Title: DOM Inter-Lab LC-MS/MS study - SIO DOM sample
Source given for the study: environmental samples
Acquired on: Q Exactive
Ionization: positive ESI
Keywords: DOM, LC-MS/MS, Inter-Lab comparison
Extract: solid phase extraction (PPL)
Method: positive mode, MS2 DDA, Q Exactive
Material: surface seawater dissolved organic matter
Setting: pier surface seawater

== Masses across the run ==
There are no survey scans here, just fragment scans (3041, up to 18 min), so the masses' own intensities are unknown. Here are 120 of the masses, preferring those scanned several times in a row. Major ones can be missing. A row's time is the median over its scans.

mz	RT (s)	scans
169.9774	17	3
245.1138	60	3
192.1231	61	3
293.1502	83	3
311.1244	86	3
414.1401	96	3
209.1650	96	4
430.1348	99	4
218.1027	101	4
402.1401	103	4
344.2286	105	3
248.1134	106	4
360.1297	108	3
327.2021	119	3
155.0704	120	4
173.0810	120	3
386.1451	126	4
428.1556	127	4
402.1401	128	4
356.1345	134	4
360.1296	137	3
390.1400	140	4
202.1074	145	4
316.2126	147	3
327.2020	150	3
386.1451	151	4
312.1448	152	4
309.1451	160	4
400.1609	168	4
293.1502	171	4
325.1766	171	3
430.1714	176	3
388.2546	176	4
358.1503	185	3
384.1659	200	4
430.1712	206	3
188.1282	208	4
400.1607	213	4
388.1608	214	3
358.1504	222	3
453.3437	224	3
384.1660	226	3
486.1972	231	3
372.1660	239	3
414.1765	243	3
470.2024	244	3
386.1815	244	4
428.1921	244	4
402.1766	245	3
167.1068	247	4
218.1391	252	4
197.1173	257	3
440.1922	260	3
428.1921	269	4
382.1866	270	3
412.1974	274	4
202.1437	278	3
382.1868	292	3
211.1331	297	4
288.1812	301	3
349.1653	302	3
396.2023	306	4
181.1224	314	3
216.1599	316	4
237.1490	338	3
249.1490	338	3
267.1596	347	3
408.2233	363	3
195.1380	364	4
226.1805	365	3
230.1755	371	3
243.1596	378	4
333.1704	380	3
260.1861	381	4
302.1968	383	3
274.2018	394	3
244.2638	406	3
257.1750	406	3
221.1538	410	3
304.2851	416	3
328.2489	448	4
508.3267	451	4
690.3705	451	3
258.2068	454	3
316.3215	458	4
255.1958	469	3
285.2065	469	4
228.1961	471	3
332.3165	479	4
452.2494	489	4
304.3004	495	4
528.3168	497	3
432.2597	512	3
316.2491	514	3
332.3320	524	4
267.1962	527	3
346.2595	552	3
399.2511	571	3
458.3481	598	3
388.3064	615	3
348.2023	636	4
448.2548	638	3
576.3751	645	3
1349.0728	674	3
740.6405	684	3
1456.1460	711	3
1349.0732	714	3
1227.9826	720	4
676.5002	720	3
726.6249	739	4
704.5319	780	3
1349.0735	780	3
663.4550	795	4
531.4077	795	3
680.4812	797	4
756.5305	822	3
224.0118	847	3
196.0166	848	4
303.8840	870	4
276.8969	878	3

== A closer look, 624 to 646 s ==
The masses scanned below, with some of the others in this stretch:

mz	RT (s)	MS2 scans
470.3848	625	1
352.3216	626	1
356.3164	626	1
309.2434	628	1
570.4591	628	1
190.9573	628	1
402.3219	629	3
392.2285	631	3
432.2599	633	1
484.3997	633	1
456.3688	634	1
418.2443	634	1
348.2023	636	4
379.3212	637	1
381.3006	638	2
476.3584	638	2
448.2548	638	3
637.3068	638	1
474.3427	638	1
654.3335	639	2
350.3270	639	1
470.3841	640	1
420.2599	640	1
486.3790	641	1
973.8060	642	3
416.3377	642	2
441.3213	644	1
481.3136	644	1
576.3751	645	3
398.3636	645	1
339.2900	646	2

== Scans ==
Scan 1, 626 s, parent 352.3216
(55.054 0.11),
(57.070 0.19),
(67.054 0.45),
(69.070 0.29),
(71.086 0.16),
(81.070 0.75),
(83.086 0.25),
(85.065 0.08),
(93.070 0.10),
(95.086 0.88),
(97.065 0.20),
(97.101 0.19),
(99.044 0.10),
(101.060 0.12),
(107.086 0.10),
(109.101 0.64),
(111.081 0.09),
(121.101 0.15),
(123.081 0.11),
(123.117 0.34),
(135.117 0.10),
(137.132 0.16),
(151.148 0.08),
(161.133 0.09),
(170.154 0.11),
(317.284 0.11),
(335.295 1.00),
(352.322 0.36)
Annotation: Ion C22H42NO2+, likely [M+NH4]+ of C22H38O2; structure open. Confidence 0.90. Class: Fatty Acyls.
Assigned peaks: 352.322 precursor; 335.295 C22H39O2+; 317.284 C22H37O+; 170.154 C10H20NO+; 161.133 C12H17+; 151.148 C11H19+; 137.132 C10H17+; 135.117 C10H15+; 123.117 C9H15+; 111.081 C7H11O+; 109.101 C8H13+; 107.086 C8H11+; 101.060 C5H9O2+; 99.044 C5H7O2+; 97.101 C7H13+; 97.065 C6H9O+; 95.086 C7H11+; 93.070 C7H9+; 85.065 C5H9O+; 83.086 C6H11+; 81.070 C6H9+; 71.086 C5H11+; 69.070 C5H9+; 67.054 C5H7+; 57.070 C4H9+; 55.054 C4H7+

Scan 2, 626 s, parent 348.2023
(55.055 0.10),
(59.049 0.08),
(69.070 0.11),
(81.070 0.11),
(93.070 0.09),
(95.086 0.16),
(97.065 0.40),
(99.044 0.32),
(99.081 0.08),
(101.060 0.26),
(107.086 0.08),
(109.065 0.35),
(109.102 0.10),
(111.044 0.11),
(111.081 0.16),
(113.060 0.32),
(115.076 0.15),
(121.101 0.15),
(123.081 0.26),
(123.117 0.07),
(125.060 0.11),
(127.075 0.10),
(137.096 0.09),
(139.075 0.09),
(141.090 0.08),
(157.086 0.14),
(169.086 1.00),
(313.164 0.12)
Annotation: Ion C16H30NO7+, likely [M+NH4]+ of C16H26O7; structure open. Confidence 0.96.
Assigned peaks: 313.164 C16H25O6+; 169.086 C9H13O3+; 157.086 C8H13O3+; 141.090 C8H13O2+; 139.075 C8H11O2+; 137.096 C9H13O+; 127.075 C7H11O2+; 125.060 C7H9O2+; 123.117 C9H15+; 115.076 C6H11O2+; 113.060 C6H9O2+; 111.081 C7H11O+; 111.044 C6H7O2+; 109.102 C8H13+; 109.065 C7H9O+; 107.086 C8H11+; 101.060 C5H9O2+; 99.081 C6H11O+; 99.044 C5H7O2+; 97.065 C6H9O+; 95.086 C7H11+; 93.070 C7H9+; 81.070 C6H9+; 69.070 C5H9+; 59.049 C3H7O+; 55.055 C4H7+

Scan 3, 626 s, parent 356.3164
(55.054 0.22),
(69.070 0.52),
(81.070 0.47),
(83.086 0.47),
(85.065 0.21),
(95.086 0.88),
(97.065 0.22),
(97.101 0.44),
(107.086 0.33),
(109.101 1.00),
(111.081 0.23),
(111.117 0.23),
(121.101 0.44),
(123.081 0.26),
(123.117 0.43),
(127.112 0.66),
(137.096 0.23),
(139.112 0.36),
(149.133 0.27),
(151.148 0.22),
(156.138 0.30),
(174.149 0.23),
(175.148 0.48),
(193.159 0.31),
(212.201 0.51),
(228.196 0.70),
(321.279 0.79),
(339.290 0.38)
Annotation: The ion is C21H42NO3+. Confidence 1.00.
Assigned peaks: 339.290 C21H39O3+; 321.279 C21H37O2+; 228.196 C13H26NO2+; 212.201 C13H26NO+; 193.159 C13H21O+; 175.148 C13H19+; 174.149 C9H20NO2+; 156.138 C9H18NO+; 151.148 C11H19+; 149.133 C11H17+; 139.112 C9H15O+; 137.096 C9H13O+; 127.112 C8H15O+; 123.117 C9H15+; 111.117 C8H15+; 111.081 C7H11O+; 109.101 C8H13+; 107.086 C8H11+; 97.101 C7H13+; 97.065 C6H9O+; 95.086 C7H11+; 85.065 C5H9O+; 83.086 C6H11+; 81.070 C6H9+; 69.070 C5H9+; 55.054 C4H7+

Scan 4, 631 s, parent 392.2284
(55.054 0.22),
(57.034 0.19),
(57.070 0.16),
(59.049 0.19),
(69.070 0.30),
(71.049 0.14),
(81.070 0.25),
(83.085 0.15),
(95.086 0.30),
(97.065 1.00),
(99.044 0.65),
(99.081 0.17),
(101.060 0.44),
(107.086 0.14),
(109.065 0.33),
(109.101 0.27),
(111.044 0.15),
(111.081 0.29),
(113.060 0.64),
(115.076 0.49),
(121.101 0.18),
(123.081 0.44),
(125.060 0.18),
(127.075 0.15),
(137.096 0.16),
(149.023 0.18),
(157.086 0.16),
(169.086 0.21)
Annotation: Ion formula probably C18H34NO8+. Confidence 0.64.
Assigned peaks: 169.086 C9H13O3+; 157.086 C8H13O3+; 149.023 C8H5O3+; 137.096 C9H13O+; 127.075 C7H11O2+; 125.060 C7H9O2+; 115.076 C6H11O2+; 113.060 C6H9O2+; 111.081 C7H11O+; 111.044 C6H7O2+; 109.101 C8H13+; 109.065 C7H9O+; 107.086 C8H11+; 101.060 C5H9O2+; 99.081 C6H11O+; 99.044 C5H7O2+; 97.065 C6H9O+; 95.086 C7H11+; 83.085 C6H11+; 81.070 C6H9+; 71.049 C4H7O+; 69.070 C5H9+; 59.049 C3H7O+; 57.070 C4H9+; 57.034 C3H5O+; 55.054 C4H7+

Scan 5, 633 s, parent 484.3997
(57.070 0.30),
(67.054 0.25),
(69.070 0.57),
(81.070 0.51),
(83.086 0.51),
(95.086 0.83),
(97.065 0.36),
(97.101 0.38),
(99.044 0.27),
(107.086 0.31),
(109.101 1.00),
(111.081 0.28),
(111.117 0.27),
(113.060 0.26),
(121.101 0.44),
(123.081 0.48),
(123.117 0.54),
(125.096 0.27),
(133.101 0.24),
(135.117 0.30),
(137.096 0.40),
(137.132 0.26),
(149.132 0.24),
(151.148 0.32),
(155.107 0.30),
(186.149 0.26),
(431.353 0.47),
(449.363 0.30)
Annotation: The ion is C28H54NO5+. Confidence 0.98.
Assigned peaks: 449.363 C28H49O4+; 431.353 C28H47O3+; 186.149 C10H20NO2+; 155.107 C9H15O2+; 151.148 C11H19+; 149.132 C11H17+; 137.132 C10H17+; 137.096 C9H13O+; 135.117 C10H15+; 133.101 C10H13+; 125.096 C8H13O+; 123.117 C9H15+; 113.060 C6H9O2+; 111.117 C8H15+; 111.081 C7H11O+; 109.101 C8H13+; 107.086 C8H11+; 99.044 C5H7O2+; 97.101 C7H13+; 97.065 C6H9O+; 95.086 C7H11+; 83.086 C6H11+; 81.070 C6H9+; 69.070 C5H9+; 67.054 C5H7+; 57.070 C4H9+

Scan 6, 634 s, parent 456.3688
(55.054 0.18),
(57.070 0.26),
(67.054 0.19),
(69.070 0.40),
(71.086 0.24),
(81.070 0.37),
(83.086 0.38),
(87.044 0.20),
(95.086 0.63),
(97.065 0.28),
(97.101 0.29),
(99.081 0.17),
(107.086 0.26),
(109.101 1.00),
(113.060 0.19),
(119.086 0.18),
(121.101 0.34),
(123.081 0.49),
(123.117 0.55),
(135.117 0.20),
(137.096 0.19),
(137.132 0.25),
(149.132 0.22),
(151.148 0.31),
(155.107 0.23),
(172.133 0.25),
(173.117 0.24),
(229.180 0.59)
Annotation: The ion is C26H50NO5+. Confidence 1.00.
Assigned peaks: 229.180 C13H25O3+; 173.117 C9H17O3+; 172.133 C9H18NO2+; 155.107 C9H15O2+; 151.148 C11H19+; 149.132 C11H17+; 137.132 C10H17+; 137.096 C9H13O+; 135.117 C10H15+; 123.117 C9H15+; 119.086 C9H11+; 113.060 C6H9O2+; 109.101 C8H13+; 107.086 C8H11+; 99.081 C6H11O+; 97.101 C7H13+; 97.065 C6H9O+; 95.086 C7H11+; 87.044 C4H7O2+; 83.086 C6H11+; 81.070 C6H9+; 71.086 C5H11+; 69.070 C5H9+; 67.054 C5H7+; 57.070 C4H9+; 55.054 C4H7+

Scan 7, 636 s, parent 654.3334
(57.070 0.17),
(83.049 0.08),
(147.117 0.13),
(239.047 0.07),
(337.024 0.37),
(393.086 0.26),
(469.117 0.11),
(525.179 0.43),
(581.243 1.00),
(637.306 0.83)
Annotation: [M+NH4]+ of C33H50O8P2; best candidate, uncertain: CC(C)(C)c1ccc(OP2(=O)OCC3(CO2)COP(=O)(Oc2ccc(C(C)(C)C)cc2C(C)(C)C)OC3)c(C(C)(C)C)c1. Confidence 0.66. Class: Organic phosphoric acids and derivatives.
Assigned peaks: 637.306 C33H51O8P2+; 581.243 C29H43O8P2+; 525.179 C25H35O8P2+; 469.117 C21H27O8P2+; 393.086 C15H23O8P2+; 337.024 C11H15O8P2+; 239.047 C11H12O4P+; 147.117 C11H15+; 83.049 C5H7O+; 57.070 C4H9+
Ranked candidates for C33H50O8P2 [M+NH4]+: 0.66 CC(C)(C)c1ccc(OP2(=O)OCC3(CO2)COP(=O)(Oc2ccc(C(C)(C)C)cc2C(C)(C)C)OC3)c(C(C)(C)C)c1; 0.34 none of these

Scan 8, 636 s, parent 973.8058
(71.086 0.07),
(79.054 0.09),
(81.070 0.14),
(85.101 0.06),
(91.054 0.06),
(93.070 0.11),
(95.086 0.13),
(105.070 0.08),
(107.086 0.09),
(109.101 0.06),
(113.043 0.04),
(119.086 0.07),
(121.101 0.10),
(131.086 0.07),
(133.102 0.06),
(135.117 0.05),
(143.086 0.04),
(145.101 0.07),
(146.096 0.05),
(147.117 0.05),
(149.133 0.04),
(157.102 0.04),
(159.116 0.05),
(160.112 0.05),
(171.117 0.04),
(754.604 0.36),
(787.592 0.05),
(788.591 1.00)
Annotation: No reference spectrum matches. No confident formula. By mass alone: 160.112 C11H14N+, 159.116 C12H15+, 146.096 C10H12N+, 145.101 C11H13+, 135.117 C10H15+, 133.102 C10H13+, 131.086 C10H11+, 119.086 C9H11+, 109.101 C8H13+, 107.086 C8H11+, 105.070 C8H9+, 95.086 C7H11+, 93.070 C7H9+, 91.054 C7H7+, 85.101 C6H13+, 81.070 C6H9+, 79.054 C6H7+, 71.086 C5H11+.

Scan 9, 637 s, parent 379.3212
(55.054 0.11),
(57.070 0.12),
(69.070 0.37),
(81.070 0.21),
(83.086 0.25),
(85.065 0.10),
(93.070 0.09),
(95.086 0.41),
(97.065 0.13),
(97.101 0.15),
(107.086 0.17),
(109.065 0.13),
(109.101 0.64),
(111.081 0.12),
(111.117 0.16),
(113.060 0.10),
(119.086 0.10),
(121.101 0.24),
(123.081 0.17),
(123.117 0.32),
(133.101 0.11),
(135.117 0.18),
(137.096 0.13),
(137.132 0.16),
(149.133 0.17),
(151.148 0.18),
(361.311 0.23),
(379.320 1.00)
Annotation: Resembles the [M+H]+ spectrum of tCFA15 (CC1=C(CCCCCCCCCCCCCCCO)C(C)(C)CCC1=O, m/z 365.3414); the precursor differs by +O -H2. Ion C24H43O3+, neutral C24H42O3. The formula is firmer than the structure.
Assigned peaks: 379.320 precursor; 361.311 C24H41O2+; 149.133 C11H17+; 137.132 C10H17+; 137.096 C9H13O+; 135.117 C10H15+; 133.101 C10H13+; 123.117 C9H15+; 119.086 C9H11+; 111.117 C8H15+; 111.081 C7H11O+; 109.101 C8H13+; 109.065 C7H9O+; 107.086 C8H11+; 97.101 C7H13+; 97.065 C6H9O+; 95.086 C7H11+; 93.070 C7H9+; 85.065 C5H9O+; 83.086 C6H11+; 81.070 C6H9+; 69.070 C5H9+; 57.070 C4H9+; 55.054 C4H7+

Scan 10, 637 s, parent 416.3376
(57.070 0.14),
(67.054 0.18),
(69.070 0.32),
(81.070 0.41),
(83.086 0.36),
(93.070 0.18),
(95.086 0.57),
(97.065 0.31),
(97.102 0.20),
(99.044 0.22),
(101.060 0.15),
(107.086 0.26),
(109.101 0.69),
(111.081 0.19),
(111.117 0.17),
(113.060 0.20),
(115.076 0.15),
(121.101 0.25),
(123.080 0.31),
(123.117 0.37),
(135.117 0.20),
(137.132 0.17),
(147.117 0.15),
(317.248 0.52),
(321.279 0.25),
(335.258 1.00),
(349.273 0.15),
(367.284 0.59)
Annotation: The ion is C23H46NO5+. Confidence 0.99.
Assigned peaks: 367.284 C22H39O4+; 349.273 C22H37O3+; 335.258 C21H35O3+; 321.279 C21H37O2+; 317.248 C21H33O2+; 147.117 C11H15+; 137.132 C10H17+; 135.117 C10H15+; 123.117 C9H15+; 115.076 C6H11O2+; 113.060 C6H9O2+; 111.117 C8H15+; 111.081 C7H11O+; 109.101 C8H13+; 107.086 C8H11+; 101.060 C5H9O2+; 99.044 C5H7O2+; 97.102 C7H13+; 97.065 C6H9O+; 95.086 C7H11+; 93.070 C7H9+; 83.086 C6H11+; 81.070 C6H9+; 69.070 C5H9+; 67.054 C5H7+; 57.070 C4H9+

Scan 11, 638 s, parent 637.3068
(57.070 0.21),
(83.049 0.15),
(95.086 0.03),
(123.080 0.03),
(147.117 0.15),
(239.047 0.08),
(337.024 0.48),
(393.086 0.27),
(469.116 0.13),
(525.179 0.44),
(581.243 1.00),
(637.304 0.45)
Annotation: Comes out with scan 7, and the two masses fit one molecule, C33H50O8P2, as [M+NH4]+ there and [M+H]+ here. [M+H]+ of C33H50O8P2; best candidate, uncertain: CC(C)(C)c1ccc(OP2(=O)OCC3(CO2)COP(=O)(Oc2ccc(C(C)(C)C)cc2C(C)(C)C)OC3)c(C(C)(C)C)c1. Confidence 0.64.
Assigned peaks: 637.304 precursor; 581.243 C29H43O8P2+; 525.179 C25H35O8P2+; 469.116 C21H27O8P2+; 393.086 C15H23O8P2+; 337.024 C11H15O8P2+; 239.047 C11H12O4P+; 147.117 C11H15+; 83.049 C5H7O+; 57.070 C4H9+
Ranked candidates for C33H50O8P2 [M+H]+: 0.64 CC(C)(C)c1ccc(OP2(=O)OCC3(CO2)COP(=O)(Oc2ccc(C(C)(C)C)cc2C(C)(C)C)OC3)c(C(C)(C)C)c1; 0.36 none of these

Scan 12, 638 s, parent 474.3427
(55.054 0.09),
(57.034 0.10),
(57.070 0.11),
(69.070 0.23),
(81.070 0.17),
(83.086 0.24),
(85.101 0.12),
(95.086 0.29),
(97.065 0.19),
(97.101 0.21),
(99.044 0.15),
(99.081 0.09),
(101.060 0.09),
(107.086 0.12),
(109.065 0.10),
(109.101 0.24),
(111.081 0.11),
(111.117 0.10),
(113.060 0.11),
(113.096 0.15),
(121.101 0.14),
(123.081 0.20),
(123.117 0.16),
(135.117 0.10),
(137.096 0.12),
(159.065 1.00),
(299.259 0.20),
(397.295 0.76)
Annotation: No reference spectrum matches. Candidate ion formulas, none certain: C25H48NO7+, score 0.80. Under C25H48NO7+: assigned ions: 397.295 C23H41O5+, 299.259 C18H35O3+, 159.065 C7H11O4+, 137.096 C9H13O+, 135.117 C10H15+, 123.117 C9H15+, 113.096 C7H13O+, 113.060 C6H9O2+, 111.117 C8H15+, 111.081 C7H11O+, 109.101 C8H13+, 109.065 C7H9O+, 107.086 C8H11+, 101.060 C5H9O2+, 99.081 C6H11O+, 99.044 C5H7O2+, 97.101 C7H13+, 97.065 C6H9O+, 95.086 C7H11+, 85.101 C6H13+, 83.086 C6H11+, 81.070 C6H9+, 69.070 C5H9+, 57.070 C4H9+, 57.034 C3H5O+, 55.054 C4H7+.

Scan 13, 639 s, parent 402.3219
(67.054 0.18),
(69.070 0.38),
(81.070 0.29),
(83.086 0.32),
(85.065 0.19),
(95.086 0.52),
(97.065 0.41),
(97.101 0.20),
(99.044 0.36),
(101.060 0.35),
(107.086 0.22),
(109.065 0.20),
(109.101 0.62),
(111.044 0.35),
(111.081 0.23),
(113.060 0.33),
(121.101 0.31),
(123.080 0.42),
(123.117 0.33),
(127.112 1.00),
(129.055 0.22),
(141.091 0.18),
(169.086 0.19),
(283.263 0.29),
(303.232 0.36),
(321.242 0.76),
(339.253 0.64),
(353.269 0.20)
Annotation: The ion is C22H44NO5+. Confidence 0.98.
Assigned peaks: 353.269 C21H37O4+; 339.253 C20H35O4+; 321.242 C20H33O3+; 303.232 C20H31O2+; 283.263 C18H35O2+; 169.086 C9H13O3+; 141.091 C8H13O2+; 129.055 C6H9O3+; 127.112 C8H15O+; 123.117 C9H15+; 113.060 C6H9O2+; 111.081 C7H11O+; 111.044 C6H7O2+; 109.101 C8H13+; 109.065 C7H9O+; 107.086 C8H11+; 101.060 C5H9O2+; 99.044 C5H7O2+; 97.101 C7H13+; 97.065 C6H9O+; 95.086 C7H11+; 85.065 C5H9O+; 83.086 C6H11+; 81.070 C6H9+; 69.070 C5H9+; 67.054 C5H7+

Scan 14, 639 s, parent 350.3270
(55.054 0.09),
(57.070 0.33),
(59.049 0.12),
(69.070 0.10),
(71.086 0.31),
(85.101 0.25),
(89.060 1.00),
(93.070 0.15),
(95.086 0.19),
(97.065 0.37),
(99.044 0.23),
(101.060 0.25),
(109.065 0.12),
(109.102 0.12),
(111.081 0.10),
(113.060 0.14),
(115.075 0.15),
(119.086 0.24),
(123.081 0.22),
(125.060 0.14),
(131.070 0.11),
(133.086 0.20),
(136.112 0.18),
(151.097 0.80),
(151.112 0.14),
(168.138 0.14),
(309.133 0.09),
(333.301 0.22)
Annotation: Ion C19H44NO4+, likely [M+NH4]+ of C19H40O4; structure open. Confidence 0.86. Class: Organooxygen compounds. A better scan would help confirm this.
Assigned peaks: 333.301 C19H41O4+; 168.138 C10H18NO+; 151.112 C10H15O+; 151.097 C6H15O4+; 131.070 C6H11O3+; 119.086 C9H11+; 115.075 C6H11O2+; 113.060 C6H9O2+; 111.081 C7H11O+; 109.102 C8H13+; 109.065 C7H9O+; 101.060 C5H9O2+; 99.044 C5H7O2+; 97.065 C6H9O+; 95.086 C7H11+; 93.070 C7H9+; 85.101 C6H13+; 71.086 C5H11+; 69.070 C5H9+; 59.049 C3H7O+; 57.070 C4H9+; 55.054 C4H7+
Ranked candidates for C19H40O4 [M+NH4]+: 0.46 2-[2-(2-tridecoxyethoxy)ethoxy]ethanol, CCCCCCCCCCCCCOCCOCCOCCO; 0.06 2-[2-[2-(11-methyldodecoxy)ethoxy]ethoxy]ethanol, CC(C)CCCCCCCCCCOCCOCCOCCO; 0.48 none of these

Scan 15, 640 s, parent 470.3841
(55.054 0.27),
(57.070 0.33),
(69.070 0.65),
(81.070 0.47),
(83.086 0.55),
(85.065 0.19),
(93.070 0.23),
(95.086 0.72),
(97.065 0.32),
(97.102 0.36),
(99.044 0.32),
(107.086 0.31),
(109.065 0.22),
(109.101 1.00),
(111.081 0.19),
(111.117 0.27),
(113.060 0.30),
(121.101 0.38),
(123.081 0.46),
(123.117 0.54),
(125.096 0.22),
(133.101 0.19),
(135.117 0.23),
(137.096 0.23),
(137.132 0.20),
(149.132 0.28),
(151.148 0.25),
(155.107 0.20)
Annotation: Ion C27H52NO5+, likely [M+NH4]+ of C27H48O5; structure open. Confidence 0.83.
Assigned peaks: 155.107 C9H15O2+; 151.148 C11H19+; 149.132 C11H17+; 137.132 C10H17+; 137.096 C9H13O+; 135.117 C10H15+; 133.101 C10H13+; 125.096 C8H13O+; 123.117 C9H15+; 113.060 C6H9O2+; 111.117 C8H15+; 111.081 C7H11O+; 109.101 C8H13+; 109.065 C7H9O+; 107.086 C8H11+; 99.044 C5H7O2+; 97.102 C7H13+; 97.065 C6H9O+; 95.086 C7H11+; 93.070 C7H9+; 85.065 C5H9O+; 83.086 C6H11+; 81.070 C6H9+; 69.070 C5H9+; 57.070 C4H9+; 55.054 C4H7+

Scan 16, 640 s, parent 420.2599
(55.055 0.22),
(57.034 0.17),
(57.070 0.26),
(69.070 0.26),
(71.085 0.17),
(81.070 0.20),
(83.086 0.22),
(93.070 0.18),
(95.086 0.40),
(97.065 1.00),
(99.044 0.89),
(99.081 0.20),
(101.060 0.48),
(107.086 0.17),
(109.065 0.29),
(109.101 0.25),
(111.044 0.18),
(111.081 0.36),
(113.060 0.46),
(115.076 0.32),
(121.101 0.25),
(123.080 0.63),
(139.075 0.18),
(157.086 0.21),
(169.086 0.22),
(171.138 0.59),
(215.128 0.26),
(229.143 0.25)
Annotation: Ion C20H38NO8+, likely [M+NH4]+ of C20H34O8; structure open. Confidence 0.90.
Assigned peaks: 229.143 C12H21O4+; 215.128 C11H19O4+; 171.138 C10H19O2+; 169.086 C9H13O3+; 157.086 C8H13O3+; 139.075 C8H11O2+; 115.076 C6H11O2+; 113.060 C6H9O2+; 111.081 C7H11O+; 111.044 C6H7O2+; 109.101 C8H13+; 109.065 C7H9O+; 107.086 C8H11+; 101.060 C5H9O2+; 99.081 C6H11O+; 99.044 C5H7O2+; 97.065 C6H9O+; 95.086 C7H11+; 93.070 C7H9+; 83.086 C6H11+; 81.070 C6H9+; 71.085 C5H11+; 69.070 C5H9+; 57.070 C4H9+; 57.034 C3H5O+; 55.055 C4H7+

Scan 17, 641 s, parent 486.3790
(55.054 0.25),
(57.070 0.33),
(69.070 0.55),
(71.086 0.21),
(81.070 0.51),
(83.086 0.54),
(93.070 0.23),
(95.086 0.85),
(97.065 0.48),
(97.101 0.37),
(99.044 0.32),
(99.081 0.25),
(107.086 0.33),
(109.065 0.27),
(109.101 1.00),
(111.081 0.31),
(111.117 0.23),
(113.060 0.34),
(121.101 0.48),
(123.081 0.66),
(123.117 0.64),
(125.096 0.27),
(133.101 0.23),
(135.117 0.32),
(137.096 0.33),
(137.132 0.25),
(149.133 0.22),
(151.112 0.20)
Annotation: Ion C27H52NO6+, likely [M+NH4]+ of C27H48O6; structure open. Confidence 0.86.
Assigned peaks: 151.112 C10H15O+; 149.133 C11H17+; 137.132 C10H17+; 137.096 C9H13O+; 135.117 C10H15+; 133.101 C10H13+; 125.096 C8H13O+; 123.117 C9H15+; 113.060 C6H9O2+; 111.117 C8H15+; 111.081 C7H11O+; 109.101 C8H13+; 109.065 C7H9O+; 107.086 C8H11+; 99.081 C6H11O+; 99.044 C5H7O2+; 97.101 C7H13+; 97.065 C6H9O+; 95.086 C7H11+; 93.070 C7H9+; 83.086 C6H11+; 81.070 C6H9+; 71.086 C5H11+; 69.070 C5H9+; 57.070 C4H9+; 55.054 C4H7+

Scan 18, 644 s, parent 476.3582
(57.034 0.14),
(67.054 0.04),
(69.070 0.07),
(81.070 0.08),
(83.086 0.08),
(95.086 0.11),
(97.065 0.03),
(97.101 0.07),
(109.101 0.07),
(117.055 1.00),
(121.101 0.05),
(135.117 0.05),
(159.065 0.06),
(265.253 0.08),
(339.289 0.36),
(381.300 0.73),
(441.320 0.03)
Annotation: Ion C25H50NO7+, likely [M+NH4]+ of C25H46O7; structure open. Confidence 0.98.
Assigned peaks: 381.300 C23H41O4+; 339.289 C21H39O3+; 265.253 C18H33O+; 159.065 C7H11O4+; 135.117 C10H15+; 117.055 C5H9O3+; 109.101 C8H13+; 97.101 C7H13+; 95.086 C7H11+; 83.086 C6H11+; 81.070 C6H9+; 69.070 C5H9+; 67.054 C5H7+; 57.034 C3H5O+
Ranked candidates for C25H46O7 [M+NH4]+: 0.09 CCCCCCCCCCCCCCCC(CC(=O)OC(CO)COC(C)=O)OC(C)=O; 0.91 none of these

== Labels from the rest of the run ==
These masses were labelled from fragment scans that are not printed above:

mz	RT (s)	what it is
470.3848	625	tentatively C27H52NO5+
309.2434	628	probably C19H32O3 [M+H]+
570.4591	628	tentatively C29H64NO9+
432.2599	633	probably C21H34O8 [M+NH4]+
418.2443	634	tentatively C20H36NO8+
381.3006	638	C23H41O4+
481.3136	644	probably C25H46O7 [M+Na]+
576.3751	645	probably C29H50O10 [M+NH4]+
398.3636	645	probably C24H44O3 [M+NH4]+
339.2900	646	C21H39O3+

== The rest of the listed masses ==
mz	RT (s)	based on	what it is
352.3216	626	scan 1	probably C22H38O2 [M+NH4]+
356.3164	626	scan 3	C21H42NO3+
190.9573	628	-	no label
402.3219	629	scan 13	C22H44NO5+
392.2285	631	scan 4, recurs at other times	tentatively C18H34NO8+ (perhaps background, or a peak's tail)
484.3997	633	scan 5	C28H54NO5+
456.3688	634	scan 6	C26H50NO5+
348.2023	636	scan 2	probably C16H26O7 [M+NH4]+
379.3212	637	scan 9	probably C24H42O3 [M+H]+
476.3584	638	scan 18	probably C25H46O7 [M+NH4]+
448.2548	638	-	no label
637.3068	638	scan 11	tentatively CC(C)(C)c1ccc(OP2(=O)OCC3(CO2)COP(=O)(Oc2ccc(C(C)(C)C)cc2C(C)(C)C)OC3)c(C(C)(C)C)c1, C33H50O8P2 [M+H]+, usually a lab contaminant
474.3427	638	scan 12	no label
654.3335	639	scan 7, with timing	probably [M+NH4]+ of the molecule that gives 637.3068 (C33H50O8P2), usually a lab contaminant
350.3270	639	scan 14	probably C19H40O4 [M+NH4]+
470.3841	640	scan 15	probably C27H48O5 [M+NH4]+
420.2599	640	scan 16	probably C20H34O8 [M+NH4]+
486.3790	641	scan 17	probably C27H48O6 [M+NH4]+
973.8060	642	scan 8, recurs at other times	no label (perhaps background, or a peak's tail)
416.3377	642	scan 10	C23H46NO5+
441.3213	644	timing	probably [M+H-H2O]+ of the molecule that gives 481.3136 (C25H46O7)

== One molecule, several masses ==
- At 638 s, 2 masses probably come from one molecule, tentatively CC(C)(C)c1ccc(OP2(=O)OCC3(CO2)COP(=O)(Oc2ccc(C(C)(C)C)cc2C(C)(C)C)OC3)c(C(C)(C)C)c1 (C33H50O8P2), usually a lab contaminant: 637.3068 [M+H]+ and 654.3335 [M+NH4]+.
- At 644 s, 2 masses probably come from one molecule, C25H46O7: 481.3136 [M+Na]+ and 441.3213 [M+H-H2O]+.